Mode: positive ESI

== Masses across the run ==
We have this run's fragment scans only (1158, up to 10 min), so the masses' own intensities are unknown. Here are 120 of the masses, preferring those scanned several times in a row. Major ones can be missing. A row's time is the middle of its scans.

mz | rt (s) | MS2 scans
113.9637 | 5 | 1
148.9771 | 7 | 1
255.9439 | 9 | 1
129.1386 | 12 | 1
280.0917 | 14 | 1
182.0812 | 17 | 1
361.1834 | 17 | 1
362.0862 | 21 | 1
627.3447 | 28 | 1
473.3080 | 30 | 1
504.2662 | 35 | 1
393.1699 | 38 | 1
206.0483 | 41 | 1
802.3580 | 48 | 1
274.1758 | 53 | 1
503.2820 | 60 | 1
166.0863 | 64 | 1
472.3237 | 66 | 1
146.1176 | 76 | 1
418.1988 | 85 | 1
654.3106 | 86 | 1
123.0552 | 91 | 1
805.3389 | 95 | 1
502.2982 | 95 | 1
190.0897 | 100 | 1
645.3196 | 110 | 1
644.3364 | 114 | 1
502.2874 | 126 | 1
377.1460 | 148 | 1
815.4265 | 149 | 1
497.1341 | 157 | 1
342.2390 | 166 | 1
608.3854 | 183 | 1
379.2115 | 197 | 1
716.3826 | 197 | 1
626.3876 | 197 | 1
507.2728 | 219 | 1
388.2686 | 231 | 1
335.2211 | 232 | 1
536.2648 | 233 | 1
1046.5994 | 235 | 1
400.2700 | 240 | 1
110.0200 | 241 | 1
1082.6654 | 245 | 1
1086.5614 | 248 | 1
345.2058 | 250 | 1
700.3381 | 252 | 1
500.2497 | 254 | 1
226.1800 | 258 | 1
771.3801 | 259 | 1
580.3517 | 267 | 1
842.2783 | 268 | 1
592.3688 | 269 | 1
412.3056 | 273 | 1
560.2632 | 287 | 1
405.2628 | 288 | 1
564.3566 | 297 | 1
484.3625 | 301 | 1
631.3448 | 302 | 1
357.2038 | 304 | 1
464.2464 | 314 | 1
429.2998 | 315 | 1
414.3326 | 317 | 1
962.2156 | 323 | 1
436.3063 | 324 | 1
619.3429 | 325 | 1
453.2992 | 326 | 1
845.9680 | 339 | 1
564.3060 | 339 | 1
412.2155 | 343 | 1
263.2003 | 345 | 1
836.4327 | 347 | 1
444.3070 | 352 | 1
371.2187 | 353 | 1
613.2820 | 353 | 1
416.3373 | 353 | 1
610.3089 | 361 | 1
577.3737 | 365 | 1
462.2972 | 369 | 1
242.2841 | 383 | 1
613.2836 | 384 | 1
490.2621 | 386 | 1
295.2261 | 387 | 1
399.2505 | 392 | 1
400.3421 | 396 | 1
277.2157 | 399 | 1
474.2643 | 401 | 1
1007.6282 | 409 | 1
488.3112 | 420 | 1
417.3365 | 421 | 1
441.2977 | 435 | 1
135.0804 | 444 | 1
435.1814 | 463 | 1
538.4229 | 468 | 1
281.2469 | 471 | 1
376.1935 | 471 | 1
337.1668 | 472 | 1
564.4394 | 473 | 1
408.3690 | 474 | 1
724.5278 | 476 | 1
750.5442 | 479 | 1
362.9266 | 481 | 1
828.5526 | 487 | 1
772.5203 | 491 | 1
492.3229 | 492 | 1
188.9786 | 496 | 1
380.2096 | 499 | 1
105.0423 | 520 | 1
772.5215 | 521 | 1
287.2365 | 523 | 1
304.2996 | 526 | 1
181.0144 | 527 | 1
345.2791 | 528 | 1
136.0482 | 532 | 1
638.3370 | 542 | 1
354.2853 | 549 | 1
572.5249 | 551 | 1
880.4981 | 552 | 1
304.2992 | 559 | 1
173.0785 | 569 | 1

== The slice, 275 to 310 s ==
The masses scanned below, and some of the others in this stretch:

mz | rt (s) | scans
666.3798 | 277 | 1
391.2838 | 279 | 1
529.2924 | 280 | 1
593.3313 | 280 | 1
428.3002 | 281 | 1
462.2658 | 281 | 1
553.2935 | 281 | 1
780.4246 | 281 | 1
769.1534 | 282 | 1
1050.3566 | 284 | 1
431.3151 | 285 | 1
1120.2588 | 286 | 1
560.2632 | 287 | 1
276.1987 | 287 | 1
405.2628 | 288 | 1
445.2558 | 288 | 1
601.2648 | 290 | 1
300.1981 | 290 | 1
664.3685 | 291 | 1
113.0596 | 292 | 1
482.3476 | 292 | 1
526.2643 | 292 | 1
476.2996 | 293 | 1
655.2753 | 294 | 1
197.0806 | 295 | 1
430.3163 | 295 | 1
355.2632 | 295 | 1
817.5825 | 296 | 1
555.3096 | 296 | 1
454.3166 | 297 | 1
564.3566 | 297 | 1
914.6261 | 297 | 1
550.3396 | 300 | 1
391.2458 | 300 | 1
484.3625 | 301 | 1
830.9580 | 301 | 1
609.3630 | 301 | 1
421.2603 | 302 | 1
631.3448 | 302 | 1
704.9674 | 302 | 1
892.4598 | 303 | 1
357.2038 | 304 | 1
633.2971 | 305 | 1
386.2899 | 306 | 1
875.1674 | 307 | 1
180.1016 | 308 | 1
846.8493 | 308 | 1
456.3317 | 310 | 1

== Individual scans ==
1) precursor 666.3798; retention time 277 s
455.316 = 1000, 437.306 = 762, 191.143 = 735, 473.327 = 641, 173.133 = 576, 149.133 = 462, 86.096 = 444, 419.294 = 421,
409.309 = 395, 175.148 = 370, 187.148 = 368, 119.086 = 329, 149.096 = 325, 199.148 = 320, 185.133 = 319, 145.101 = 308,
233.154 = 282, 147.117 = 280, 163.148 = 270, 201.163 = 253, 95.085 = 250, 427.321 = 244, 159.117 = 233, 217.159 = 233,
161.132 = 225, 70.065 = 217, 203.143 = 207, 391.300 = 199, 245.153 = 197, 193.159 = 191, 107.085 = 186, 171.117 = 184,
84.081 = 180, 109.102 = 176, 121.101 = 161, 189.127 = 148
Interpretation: Low-mass fragments fit 173.133 C13H17+, 171.117 C13H15+, 163.148 C12H19+, 161.132 C12H17+, 159.117 C12H15+, 149.133 C11H17+, 149.096 C10H13O+, 147.117 C11H15+, 145.101 C11H13+, 121.101 C9H13+, 119.086 C9H11+, 109.102 C8H13+, 107.085 C8H11+, 95.085 C7H11+, 86.096 C5H12N+, 84.081 C5H10N+, 70.065 C4H8N+. Commonly read as 86.096 (leucine or isoleucine immonium), 84.081 (lysine or pipecolate immonium), 70.065 (proline immonium), though other structures fit. Tentative formulas, best first: C42H52NO6+, score 0.13. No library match.

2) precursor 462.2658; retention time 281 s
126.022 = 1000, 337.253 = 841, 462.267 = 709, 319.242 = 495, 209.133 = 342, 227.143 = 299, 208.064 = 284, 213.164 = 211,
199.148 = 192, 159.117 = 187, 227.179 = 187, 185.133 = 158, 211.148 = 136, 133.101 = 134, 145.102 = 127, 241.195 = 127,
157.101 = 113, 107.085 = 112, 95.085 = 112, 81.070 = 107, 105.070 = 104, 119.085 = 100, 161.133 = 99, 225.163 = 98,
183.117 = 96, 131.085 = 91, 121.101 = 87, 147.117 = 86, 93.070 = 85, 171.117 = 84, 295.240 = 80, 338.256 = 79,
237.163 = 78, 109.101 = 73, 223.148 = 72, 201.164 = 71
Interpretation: Best ion formula, uncertain: C26H40NO4S+. Estimated probability 0.64.
Peak assignments:
81.070 C6H9+
93.070 C7H9+
95.085 C7H11+
105.070 C8H9+
107.085 C8H11+
109.101 C8H13+
119.085 C9H11+
121.101 C9H13+
126.022 C2H8NO3S+
131.085 C10H11+
133.101 C10H13+
145.102 C11H13+
147.117 C11H15+
157.101 C12H13+
159.117 C12H15+
161.133 C12H17+
171.117 C13H15+
183.117 C14H15+
185.133 C14H17+
199.148 C15H19+
201.164 C15H21+
208.064 C7H14NO4S+
209.133 C16H17+
211.148 C16H19+
213.164 C16H21+
223.148 C17H19+
225.163 C17H21+
227.143 C16H19O+
227.179 C17H23+
237.163 C18H21+
241.195 C18H25+
319.242 C24H31+
337.253 C24H33O+ (C2H7NO3S lost)
462.267 C26H40NO4S+ precursor

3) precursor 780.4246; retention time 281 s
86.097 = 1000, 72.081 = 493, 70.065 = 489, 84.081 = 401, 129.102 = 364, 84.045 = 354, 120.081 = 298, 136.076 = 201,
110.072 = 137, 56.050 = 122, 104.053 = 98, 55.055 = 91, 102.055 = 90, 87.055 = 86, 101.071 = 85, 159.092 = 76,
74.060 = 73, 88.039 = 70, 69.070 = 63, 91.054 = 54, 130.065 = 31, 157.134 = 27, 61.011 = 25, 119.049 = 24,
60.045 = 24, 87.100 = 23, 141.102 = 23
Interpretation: Low-mass fragments fit 159.092 C10H11N2+, 136.076 C8H10NO+, 129.102 C6H13N2O+, 120.081 C8H10N+, 102.055 C4H8NO2+, 101.071 C4H9N2O+, 91.054 C7H7+, 88.039 C3H6NO2+, 87.055 C3H7N2O+, 86.097 C5H12N+, 84.081 C5H10N+, 84.045 C4H6NO+, 74.060 C3H8NO+, 72.081 C4H10N+, 70.065 C4H8N+, 69.070 C5H9+, 56.050 C3H6N+, 55.055 C4H7+. Commonly read as 136.076 (tyrosine immonium), 120.081 (phenylalanine immonium), 86.097 (leucine or isoleucine immonium), though other structures fit. No confident formula. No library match.

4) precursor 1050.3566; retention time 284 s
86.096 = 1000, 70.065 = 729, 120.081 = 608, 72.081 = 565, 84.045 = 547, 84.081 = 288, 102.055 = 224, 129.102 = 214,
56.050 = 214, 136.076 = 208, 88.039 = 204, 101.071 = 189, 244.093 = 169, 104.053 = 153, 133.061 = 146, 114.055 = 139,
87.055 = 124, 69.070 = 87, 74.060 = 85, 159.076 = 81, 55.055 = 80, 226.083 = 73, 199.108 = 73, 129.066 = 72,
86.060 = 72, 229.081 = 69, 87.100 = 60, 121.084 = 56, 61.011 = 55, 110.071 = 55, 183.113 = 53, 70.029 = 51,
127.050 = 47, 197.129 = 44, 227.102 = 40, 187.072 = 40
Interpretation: Low-mass fragments fit 159.076 C6H11N2O3+, 136.076 C8H10NO+, 129.102 C6H13N2O+, 129.066 C5H9N2O2+, 120.081 C8H10N+, 114.055 C5H8NO2+, 110.071 C5H8N3+, 102.055 C4H8NO2+, 101.071 C4H9N2O+, 88.039 C3H6NO2+, 87.055 C3H7N2O+, 86.096 C5H12N+, 86.060 C4H8NO+, 84.081 C5H10N+, 84.045 C4H6NO+, 74.060 C3H8NO+, 72.081 C4H10N+, 70.065 C4H8N+, 70.029 C3H4NO+, 69.070 C5H9+, 56.050 C3H6N+, 55.055 C4H7+. Commonly read as 136.076 (tyrosine immonium), 120.081 (phenylalanine immonium), 86.096 (leucine or isoleucine immonium), though other structures fit. No confident formula. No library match.

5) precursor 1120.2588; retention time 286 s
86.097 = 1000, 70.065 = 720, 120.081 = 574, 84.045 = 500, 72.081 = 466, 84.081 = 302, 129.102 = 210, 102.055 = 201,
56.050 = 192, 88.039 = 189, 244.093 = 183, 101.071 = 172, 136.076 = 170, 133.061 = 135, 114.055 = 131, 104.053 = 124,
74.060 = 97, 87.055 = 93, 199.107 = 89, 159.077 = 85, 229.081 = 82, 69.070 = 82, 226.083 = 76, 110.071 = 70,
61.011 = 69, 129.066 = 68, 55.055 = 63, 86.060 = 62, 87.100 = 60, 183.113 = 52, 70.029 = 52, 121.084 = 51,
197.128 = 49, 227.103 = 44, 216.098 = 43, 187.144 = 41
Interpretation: Low-mass fragments fit 159.077 C6H11N2O3+, 136.076 C8H10NO+, 129.102 C6H13N2O+, 129.066 C5H9N2O2+, 120.081 C8H10N+, 114.055 C5H8NO2+, 110.071 C5H8N3+, 102.055 C4H8NO2+, 101.071 C4H9N2O+, 88.039 C3H6NO2+, 87.055 C3H7N2O+, 86.097 C5H12N+, 86.060 C4H8NO+, 84.081 C5H10N+, 84.045 C4H6NO+, 74.060 C3H8NO+, 72.081 C4H10N+, 70.065 C4H8N+, 70.029 C3H4NO+, 69.070 C5H9+, 56.050 C3H6N+, 55.055 C4H7+. Commonly read as 136.076 (tyrosine immonium), 120.081 (phenylalanine immonium), 86.097 (leucine or isoleucine immonium), though other structures fit. No confident formula. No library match.

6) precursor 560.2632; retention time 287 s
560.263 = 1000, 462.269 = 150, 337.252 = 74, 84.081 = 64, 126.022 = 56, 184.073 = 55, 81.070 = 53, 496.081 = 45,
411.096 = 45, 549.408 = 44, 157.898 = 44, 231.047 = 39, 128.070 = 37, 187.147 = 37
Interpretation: Low-mass fragments fit 84.081 C5H10N+, 81.070 C6H9+. Commonly read as 84.081 (lysine or pipecolate immonium), though other structures fit. No confident formula. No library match.

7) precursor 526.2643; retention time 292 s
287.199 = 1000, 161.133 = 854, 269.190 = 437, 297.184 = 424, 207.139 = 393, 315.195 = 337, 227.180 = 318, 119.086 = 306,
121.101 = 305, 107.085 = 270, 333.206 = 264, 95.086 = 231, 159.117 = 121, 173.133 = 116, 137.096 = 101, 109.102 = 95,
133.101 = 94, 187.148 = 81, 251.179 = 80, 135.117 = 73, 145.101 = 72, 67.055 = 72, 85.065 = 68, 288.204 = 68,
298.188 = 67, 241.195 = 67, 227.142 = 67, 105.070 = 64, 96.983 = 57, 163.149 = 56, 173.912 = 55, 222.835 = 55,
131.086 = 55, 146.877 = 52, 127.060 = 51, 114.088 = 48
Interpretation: C26H40NO10+; most likely C26H36O10 as [M+NH4]+. No structure assigned. Estimated probability 0.89.
Peak assignments:
67.055 C5H7+
85.065 C5H9O+
95.086 C7H11+
105.070 C8H9+
107.085 C8H11+
109.102 C8H13+
119.086 C9H11+
121.101 C9H13+
131.086 C10H11+
133.101 C10H13+
135.117 C10H15+
137.096 C9H13O+
145.101 C11H13+
159.117 C12H15+
161.133 C12H17+
163.149 C12H19+
173.133 C13H17+
187.148 C14H19+
207.139 C13H19O2+
227.180 C17H23+
241.195 C18H25+
251.179 C19H23+
269.190 C19H25O+
287.199 C19H27O2+
297.184 C20H25O2+
315.195 C20H27O3+
333.206 C20H29O4+ (C6H11NO6 lost)

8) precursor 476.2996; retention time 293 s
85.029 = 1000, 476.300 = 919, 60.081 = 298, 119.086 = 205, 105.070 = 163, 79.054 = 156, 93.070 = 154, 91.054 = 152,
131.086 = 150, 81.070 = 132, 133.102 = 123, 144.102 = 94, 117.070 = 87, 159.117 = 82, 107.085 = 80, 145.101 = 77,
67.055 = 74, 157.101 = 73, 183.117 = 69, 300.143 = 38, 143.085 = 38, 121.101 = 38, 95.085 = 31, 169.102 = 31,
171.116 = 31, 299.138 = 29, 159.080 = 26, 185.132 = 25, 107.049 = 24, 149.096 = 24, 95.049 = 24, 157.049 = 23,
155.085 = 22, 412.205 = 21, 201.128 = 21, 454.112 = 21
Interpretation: A weak lead: CAR 20:6;O2, C27H41NO6, [M+H]+. Estimated probability 0.70.
Peak assignments:
60.081 C3H10N+
67.055 C5H7+
79.054 C6H7+
81.070 C6H9+
85.029 C4H5O2+
91.054 C7H7+
93.070 C7H9+
105.070 C8H9+
107.085 C8H11+
117.070 C9H9+
119.086 C9H11+
131.086 C10H11+
133.102 C10H13+
144.102 C7H14NO2+
145.101 C11H13+
157.101 C12H13+
159.117 C12H15+
183.117 C14H15+
476.300 C27H42NO6+ precursor

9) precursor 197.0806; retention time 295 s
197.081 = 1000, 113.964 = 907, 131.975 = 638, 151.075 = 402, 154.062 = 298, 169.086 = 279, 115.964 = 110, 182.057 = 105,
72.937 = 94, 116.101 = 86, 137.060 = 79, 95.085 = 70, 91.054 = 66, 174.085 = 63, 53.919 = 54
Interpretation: C10H13O4+; most likely C10H12O4 as [M+H]+. No structure assigned.

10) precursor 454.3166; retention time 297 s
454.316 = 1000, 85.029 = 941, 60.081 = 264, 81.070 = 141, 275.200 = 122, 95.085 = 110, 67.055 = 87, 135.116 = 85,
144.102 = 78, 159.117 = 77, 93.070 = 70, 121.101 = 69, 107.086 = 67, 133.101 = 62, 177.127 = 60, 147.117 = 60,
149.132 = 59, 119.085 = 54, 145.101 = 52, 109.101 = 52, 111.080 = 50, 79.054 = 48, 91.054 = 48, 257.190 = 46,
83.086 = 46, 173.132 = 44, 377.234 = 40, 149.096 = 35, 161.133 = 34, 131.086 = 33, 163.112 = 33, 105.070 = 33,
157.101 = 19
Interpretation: acylcarnitine; CAR 18:3;O2; C25H43NO6; [M+H]+.
Peak assignments:
60.081 C3H10N+
67.055 C5H7+
79.054 C6H7+
81.070 C6H9+
83.086 C6H11+
85.029 C4H5O2+
91.054 C7H7+
93.070 C7H9+
95.085 C7H11+
107.086 C8H11+
109.101 C8H13+
111.080 C7H11O+
119.085 C9H11+
121.101 C9H13+
133.101 C10H13+
135.116 C10H15+
144.102 C7H14NO2+
145.101 C11H13+
147.117 C11H15+
149.132 C11H17+
159.117 C12H15+
173.132 C13H17+
177.127 C12H17O+
275.200 C18H27O2+ (C7H17NO4 lost)
377.234 C22H33O5+
454.316 C25H44NO6+ precursor

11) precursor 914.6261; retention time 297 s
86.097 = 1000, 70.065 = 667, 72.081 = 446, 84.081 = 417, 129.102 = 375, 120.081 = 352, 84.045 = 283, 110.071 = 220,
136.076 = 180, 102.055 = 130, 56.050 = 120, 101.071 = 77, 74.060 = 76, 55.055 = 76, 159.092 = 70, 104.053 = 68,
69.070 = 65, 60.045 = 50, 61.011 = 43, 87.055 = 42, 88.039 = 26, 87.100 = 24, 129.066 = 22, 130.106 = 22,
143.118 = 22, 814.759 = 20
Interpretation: Low-mass fragments fit 159.092 C10H11N2+, 136.076 C8H10NO+, 129.102 C6H13N2O+, 120.081 C8H10N+, 110.071 C5H8N3+, 102.055 C4H8NO2+, 101.071 C4H9N2O+, 86.097 C5H12N+, 84.081 C5H10N+, 84.045 C4H6NO+, 74.060 C3H8NO+, 72.081 C4H10N+, 70.065 C4H8N+, 69.070 C5H9+, 56.050 C3H6N+, 55.055 C4H7+. Commonly read as 136.076 (tyrosine immonium), 120.081 (phenylalanine immonium), 110.071 (histidine immonium), though other structures fit. No confident formula. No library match.

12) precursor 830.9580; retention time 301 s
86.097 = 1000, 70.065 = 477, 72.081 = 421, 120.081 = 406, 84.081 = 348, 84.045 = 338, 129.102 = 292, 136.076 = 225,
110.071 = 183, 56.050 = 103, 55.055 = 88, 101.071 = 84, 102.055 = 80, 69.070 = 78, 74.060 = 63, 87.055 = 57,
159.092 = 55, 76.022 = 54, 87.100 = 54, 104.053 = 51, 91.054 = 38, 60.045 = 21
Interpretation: Low-mass fragments fit 159.092 C10H11N2+, 136.076 C8H10NO+, 129.102 C6H13N2O+, 120.081 C8H10N+, 110.071 C5H8N3+, 102.055 C4H8NO2+, 101.071 C4H9N2O+, 87.055 C3H7N2O+, 86.097 C5H12N+, 84.081 C5H10N+, 84.045 C4H6NO+, 74.060 C3H8NO+, 72.081 C4H10N+, 70.065 C4H8N+, 69.070 C5H9+, 56.050 C3H6N+, 55.055 C4H7+. Commonly read as 136.076 (tyrosine immonium), 120.081 (phenylalanine immonium), 110.071 (histidine immonium), though other structures fit. No confident formula. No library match.

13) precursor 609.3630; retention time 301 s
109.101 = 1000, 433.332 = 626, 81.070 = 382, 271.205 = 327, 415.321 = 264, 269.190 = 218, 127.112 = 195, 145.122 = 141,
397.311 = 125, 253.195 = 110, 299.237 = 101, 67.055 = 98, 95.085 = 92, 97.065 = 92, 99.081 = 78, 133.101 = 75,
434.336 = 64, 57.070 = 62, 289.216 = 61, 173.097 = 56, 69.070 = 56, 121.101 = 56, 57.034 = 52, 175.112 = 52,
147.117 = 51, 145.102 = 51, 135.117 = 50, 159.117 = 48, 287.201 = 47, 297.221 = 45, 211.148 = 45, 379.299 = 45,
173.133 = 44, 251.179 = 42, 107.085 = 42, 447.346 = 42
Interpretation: Ion formula C33H53O10+; adduct and structure open. Estimated probability 0.95. Likely class: Steroids and steroid derivatives.
Peak assignments:
57.034 C3H5O+
57.070 C4H9+
67.055 C5H7+
69.070 C5H9+
81.070 C6H9+
95.085 C7H11+
97.065 C6H9O+
99.081 C6H11O+
107.085 C8H11+
109.101 C8H13+
121.101 C9H13+
127.112 C8H15O+
133.101 C10H13+
135.117 C10H15+
145.102 C11H13+
145.122 C8H17O2+
147.117 C11H15+
159.117 C12H15+
173.097 C12H13O+
173.133 C13H17+
175.112 C12H15O+
211.148 C16H19+
251.179 C19H23+
253.195 C19H25+
269.190 C19H25O+
271.205 C19H27O+
287.201 C19H27O2+
289.216 C19H29O2+
297.221 C21H29O+
299.237 C21H31O+
379.299 C27H39O+
397.311 C27H41O2+
415.321 C27H43O3+ (C6H10O7 lost)
433.332 C27H45O4+ (C6H8O6 lost)
447.346 C28H47O4+ (C5H6O6 lost)

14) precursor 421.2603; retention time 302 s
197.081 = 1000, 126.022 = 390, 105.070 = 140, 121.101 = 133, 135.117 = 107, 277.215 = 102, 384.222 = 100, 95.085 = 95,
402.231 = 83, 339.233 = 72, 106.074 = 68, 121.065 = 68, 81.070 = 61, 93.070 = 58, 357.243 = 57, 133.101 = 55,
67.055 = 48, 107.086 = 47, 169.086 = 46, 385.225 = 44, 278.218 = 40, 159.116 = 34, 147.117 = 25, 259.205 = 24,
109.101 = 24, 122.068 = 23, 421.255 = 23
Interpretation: Best ion formula, uncertain: C24H37O6+. A better scan would help confirm this. Estimated probability 0.52.
Peak assignments:
67.055 C5H7+
81.070 C6H9+
93.070 C7H9+
95.085 C7H11+
105.070 C8H9+
107.086 C8H11+
121.065 C8H9O+
121.101 C9H13+
133.101 C10H13+
135.117 C10H15+
169.086 C9H13O3+
197.081 C10H13O4+
277.215 C18H29O2+ (C6H8O4 lost)
339.233 C23H31O2+
357.243 C23H33O3+ (CH2O2 + H2O lost)
421.255 C24H37O6+ precursor

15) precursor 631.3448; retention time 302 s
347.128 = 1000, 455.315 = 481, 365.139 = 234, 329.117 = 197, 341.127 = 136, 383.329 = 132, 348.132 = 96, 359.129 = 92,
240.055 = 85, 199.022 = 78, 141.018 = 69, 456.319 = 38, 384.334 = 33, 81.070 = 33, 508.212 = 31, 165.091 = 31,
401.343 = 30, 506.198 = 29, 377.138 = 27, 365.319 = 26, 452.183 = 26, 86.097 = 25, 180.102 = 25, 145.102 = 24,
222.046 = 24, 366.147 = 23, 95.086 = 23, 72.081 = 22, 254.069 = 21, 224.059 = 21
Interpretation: Best ion formula, uncertain: C33H52NaO10+. Estimated probability 0.80.
Peak assignments:
141.018 C6H5O4+
199.022 C6H8NaO6+
329.117 C22H17O3+
347.128 C22H19O4+
383.329 C25H44NaO+

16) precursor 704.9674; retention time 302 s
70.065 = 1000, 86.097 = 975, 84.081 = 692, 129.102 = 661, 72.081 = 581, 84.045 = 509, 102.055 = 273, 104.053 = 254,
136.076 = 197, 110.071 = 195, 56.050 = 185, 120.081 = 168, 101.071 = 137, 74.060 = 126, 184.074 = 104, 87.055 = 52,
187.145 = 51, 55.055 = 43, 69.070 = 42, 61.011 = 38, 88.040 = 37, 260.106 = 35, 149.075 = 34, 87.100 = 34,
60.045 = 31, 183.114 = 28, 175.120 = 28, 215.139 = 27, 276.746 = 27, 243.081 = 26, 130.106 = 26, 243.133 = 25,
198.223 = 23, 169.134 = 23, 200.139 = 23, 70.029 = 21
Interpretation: Low-mass fragments fit 136.076 C8H10NO+, 129.102 C6H13N2O+, 120.081 C8H10N+, 110.071 C5H8N3+, 102.055 C4H8NO2+, 101.071 C4H9N2O+, 87.055 C3H7N2O+, 86.097 C5H12N+, 84.081 C5H10N+, 84.045 C4H6NO+, 74.060 C3H8NO+, 72.081 C4H10N+, 70.065 C4H8N+, 56.050 C3H6N+. Commonly read as 136.076 (tyrosine immonium), 120.081 (phenylalanine immonium), 110.071 (histidine immonium), though other structures fit. No confident formula. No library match.

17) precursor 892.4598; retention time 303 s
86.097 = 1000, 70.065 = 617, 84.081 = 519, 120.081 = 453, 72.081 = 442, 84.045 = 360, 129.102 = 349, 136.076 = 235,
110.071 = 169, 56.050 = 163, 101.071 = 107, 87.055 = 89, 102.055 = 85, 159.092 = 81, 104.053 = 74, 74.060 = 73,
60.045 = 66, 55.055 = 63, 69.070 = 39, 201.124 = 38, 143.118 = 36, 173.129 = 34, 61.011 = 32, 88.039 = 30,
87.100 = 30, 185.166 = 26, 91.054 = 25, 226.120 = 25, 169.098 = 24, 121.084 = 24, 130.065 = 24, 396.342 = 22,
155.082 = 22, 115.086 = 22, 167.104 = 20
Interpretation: Low-mass fragments fit 159.092 C10H11N2+, 136.076 C8H10NO+, 129.102 C6H13N2O+, 120.081 C8H10N+, 110.071 C5H8N3+, 102.055 C4H8NO2+, 101.071 C4H9N2O+, 87.055 C3H7N2O+, 86.097 C5H12N+, 84.081 C5H10N+, 84.045 C4H6NO+, 74.060 C3H8NO+, 72.081 C4H10N+, 70.065 C4H8N+, 60.045 C2H6NO+, 56.050 C3H6N+, 55.055 C4H7+. Commonly read as 136.076 (tyrosine immonium), 120.081 (phenylalanine immonium), 110.071 (histidine immonium), though other structures fit. No confident formula. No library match.

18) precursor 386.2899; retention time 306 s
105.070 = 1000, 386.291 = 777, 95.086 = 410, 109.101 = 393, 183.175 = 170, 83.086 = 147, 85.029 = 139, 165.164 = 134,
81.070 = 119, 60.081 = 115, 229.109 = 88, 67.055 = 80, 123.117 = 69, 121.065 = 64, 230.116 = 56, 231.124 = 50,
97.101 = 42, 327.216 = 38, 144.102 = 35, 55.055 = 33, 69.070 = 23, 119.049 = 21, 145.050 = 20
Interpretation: A weak lead: CAR 14:1;O, C21H39NO5, [M+H]+. Estimated probability 0.52.
Peak assignments:
60.081 C3H10N+
67.055 C5H7+
81.070 C6H9+
83.086 C6H11+
85.029 C4H5O2+
95.086 C7H11+
97.101 C7H13+
105.070 C8H9+
109.101 C8H13+
121.065 C8H9O+
123.117 C9H15+
165.164 C12H21+
183.175 C12H23O+
386.291 C21H40NO5+ precursor

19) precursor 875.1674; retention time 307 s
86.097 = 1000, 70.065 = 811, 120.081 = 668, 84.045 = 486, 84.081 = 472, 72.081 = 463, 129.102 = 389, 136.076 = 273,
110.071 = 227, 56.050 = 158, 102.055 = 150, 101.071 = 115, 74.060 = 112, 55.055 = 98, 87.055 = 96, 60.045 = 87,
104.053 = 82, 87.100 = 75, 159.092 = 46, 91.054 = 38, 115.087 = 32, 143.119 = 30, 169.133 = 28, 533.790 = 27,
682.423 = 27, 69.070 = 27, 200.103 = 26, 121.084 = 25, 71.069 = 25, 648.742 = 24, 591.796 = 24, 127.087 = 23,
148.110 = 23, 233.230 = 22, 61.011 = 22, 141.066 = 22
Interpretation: Low-mass fragments fit 136.076 C8H10NO+, 129.102 C6H13N2O+, 120.081 C8H10N+, 110.071 C5H8N3+, 102.055 C4H8NO2+, 101.071 C4H9N2O+, 87.055 C3H7N2O+, 86.097 C5H12N+, 84.081 C5H10N+, 84.045 C4H6NO+, 74.060 C3H8NO+, 72.081 C4H10N+, 70.065 C4H8N+, 60.045 C2H6NO+, 56.050 C3H6N+, 55.055 C4H7+. Commonly read as 136.076 (tyrosine immonium), 120.081 (phenylalanine immonium), 110.071 (histidine immonium), though other structures fit. No confident formula. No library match.

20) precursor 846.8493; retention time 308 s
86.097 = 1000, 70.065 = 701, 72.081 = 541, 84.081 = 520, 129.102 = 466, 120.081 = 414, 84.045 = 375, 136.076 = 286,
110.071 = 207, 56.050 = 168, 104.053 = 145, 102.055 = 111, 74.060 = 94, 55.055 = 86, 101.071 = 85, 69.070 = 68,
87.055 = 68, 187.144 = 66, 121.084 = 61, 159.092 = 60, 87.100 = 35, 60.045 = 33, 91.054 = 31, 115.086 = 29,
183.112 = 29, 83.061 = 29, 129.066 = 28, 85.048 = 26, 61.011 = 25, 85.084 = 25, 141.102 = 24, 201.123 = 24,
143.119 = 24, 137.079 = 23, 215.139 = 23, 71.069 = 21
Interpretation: Low-mass fragments fit 159.092 C10H11N2+, 136.076 C8H10NO+, 129.102 C6H13N2O+, 120.081 C8H10N+, 110.071 C5H8N3+, 102.055 C4H8NO2+, 101.071 C4H9N2O+, 87.055 C3H7N2O+, 86.097 C5H12N+, 84.081 C5H10N+, 84.045 C4H6NO+, 74.060 C3H8NO+, 72.081 C4H10N+, 70.065 C4H8N+, 69.070 C5H9+, 56.050 C3H6N+, 55.055 C4H7+. Commonly read as 136.076 (tyrosine immonium), 120.081 (phenylalanine immonium), 110.071 (histidine immonium), though other structures fit. No confident formula. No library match.

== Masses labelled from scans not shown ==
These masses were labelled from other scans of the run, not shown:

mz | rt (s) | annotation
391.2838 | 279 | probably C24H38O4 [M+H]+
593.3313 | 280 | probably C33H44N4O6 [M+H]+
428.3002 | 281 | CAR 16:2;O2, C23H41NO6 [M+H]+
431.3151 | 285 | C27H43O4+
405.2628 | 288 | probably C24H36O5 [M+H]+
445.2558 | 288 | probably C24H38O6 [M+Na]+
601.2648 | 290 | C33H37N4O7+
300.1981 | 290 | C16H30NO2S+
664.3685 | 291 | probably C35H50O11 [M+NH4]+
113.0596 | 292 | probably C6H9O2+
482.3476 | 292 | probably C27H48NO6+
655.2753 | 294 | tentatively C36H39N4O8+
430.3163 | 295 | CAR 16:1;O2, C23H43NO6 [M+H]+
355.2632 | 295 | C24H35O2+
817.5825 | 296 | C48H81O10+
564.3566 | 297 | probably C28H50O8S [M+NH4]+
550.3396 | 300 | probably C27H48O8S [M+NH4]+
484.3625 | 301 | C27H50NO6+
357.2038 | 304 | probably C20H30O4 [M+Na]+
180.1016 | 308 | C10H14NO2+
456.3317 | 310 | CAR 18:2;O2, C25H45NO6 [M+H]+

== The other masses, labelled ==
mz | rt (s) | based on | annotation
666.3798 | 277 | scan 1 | unknown
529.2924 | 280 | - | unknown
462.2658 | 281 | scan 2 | tentatively C26H40NO4S+
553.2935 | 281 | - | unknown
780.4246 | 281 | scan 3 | unknown
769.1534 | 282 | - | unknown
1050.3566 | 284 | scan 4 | unknown
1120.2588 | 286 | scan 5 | unknown
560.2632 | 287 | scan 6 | unknown
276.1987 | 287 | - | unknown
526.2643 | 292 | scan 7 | probably C26H36O10 [M+NH4]+
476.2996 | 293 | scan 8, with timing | tentatively CAR 20:6;O2, C27H41NO6 [M+H]+, though it may just be [M+Na]+ of the molecule that gives 454.3166 (CAR 18:3;O2)
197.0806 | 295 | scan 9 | probably C10H12O4 [M+H]+
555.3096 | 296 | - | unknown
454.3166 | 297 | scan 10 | CAR 18:3;O2, C25H43NO6 [M+H]+
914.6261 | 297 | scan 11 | unknown
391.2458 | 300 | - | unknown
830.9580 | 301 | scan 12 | unknown
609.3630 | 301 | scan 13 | C33H53O10+
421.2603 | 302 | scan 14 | tentatively C24H37O6+
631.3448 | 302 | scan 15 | tentatively C33H52NaO10+
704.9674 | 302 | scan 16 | unknown
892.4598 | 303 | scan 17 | unknown
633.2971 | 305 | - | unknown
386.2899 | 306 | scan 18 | tentatively CAR 14:1;O, C21H39NO5 [M+H]+
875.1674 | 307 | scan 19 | unknown
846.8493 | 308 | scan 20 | unknown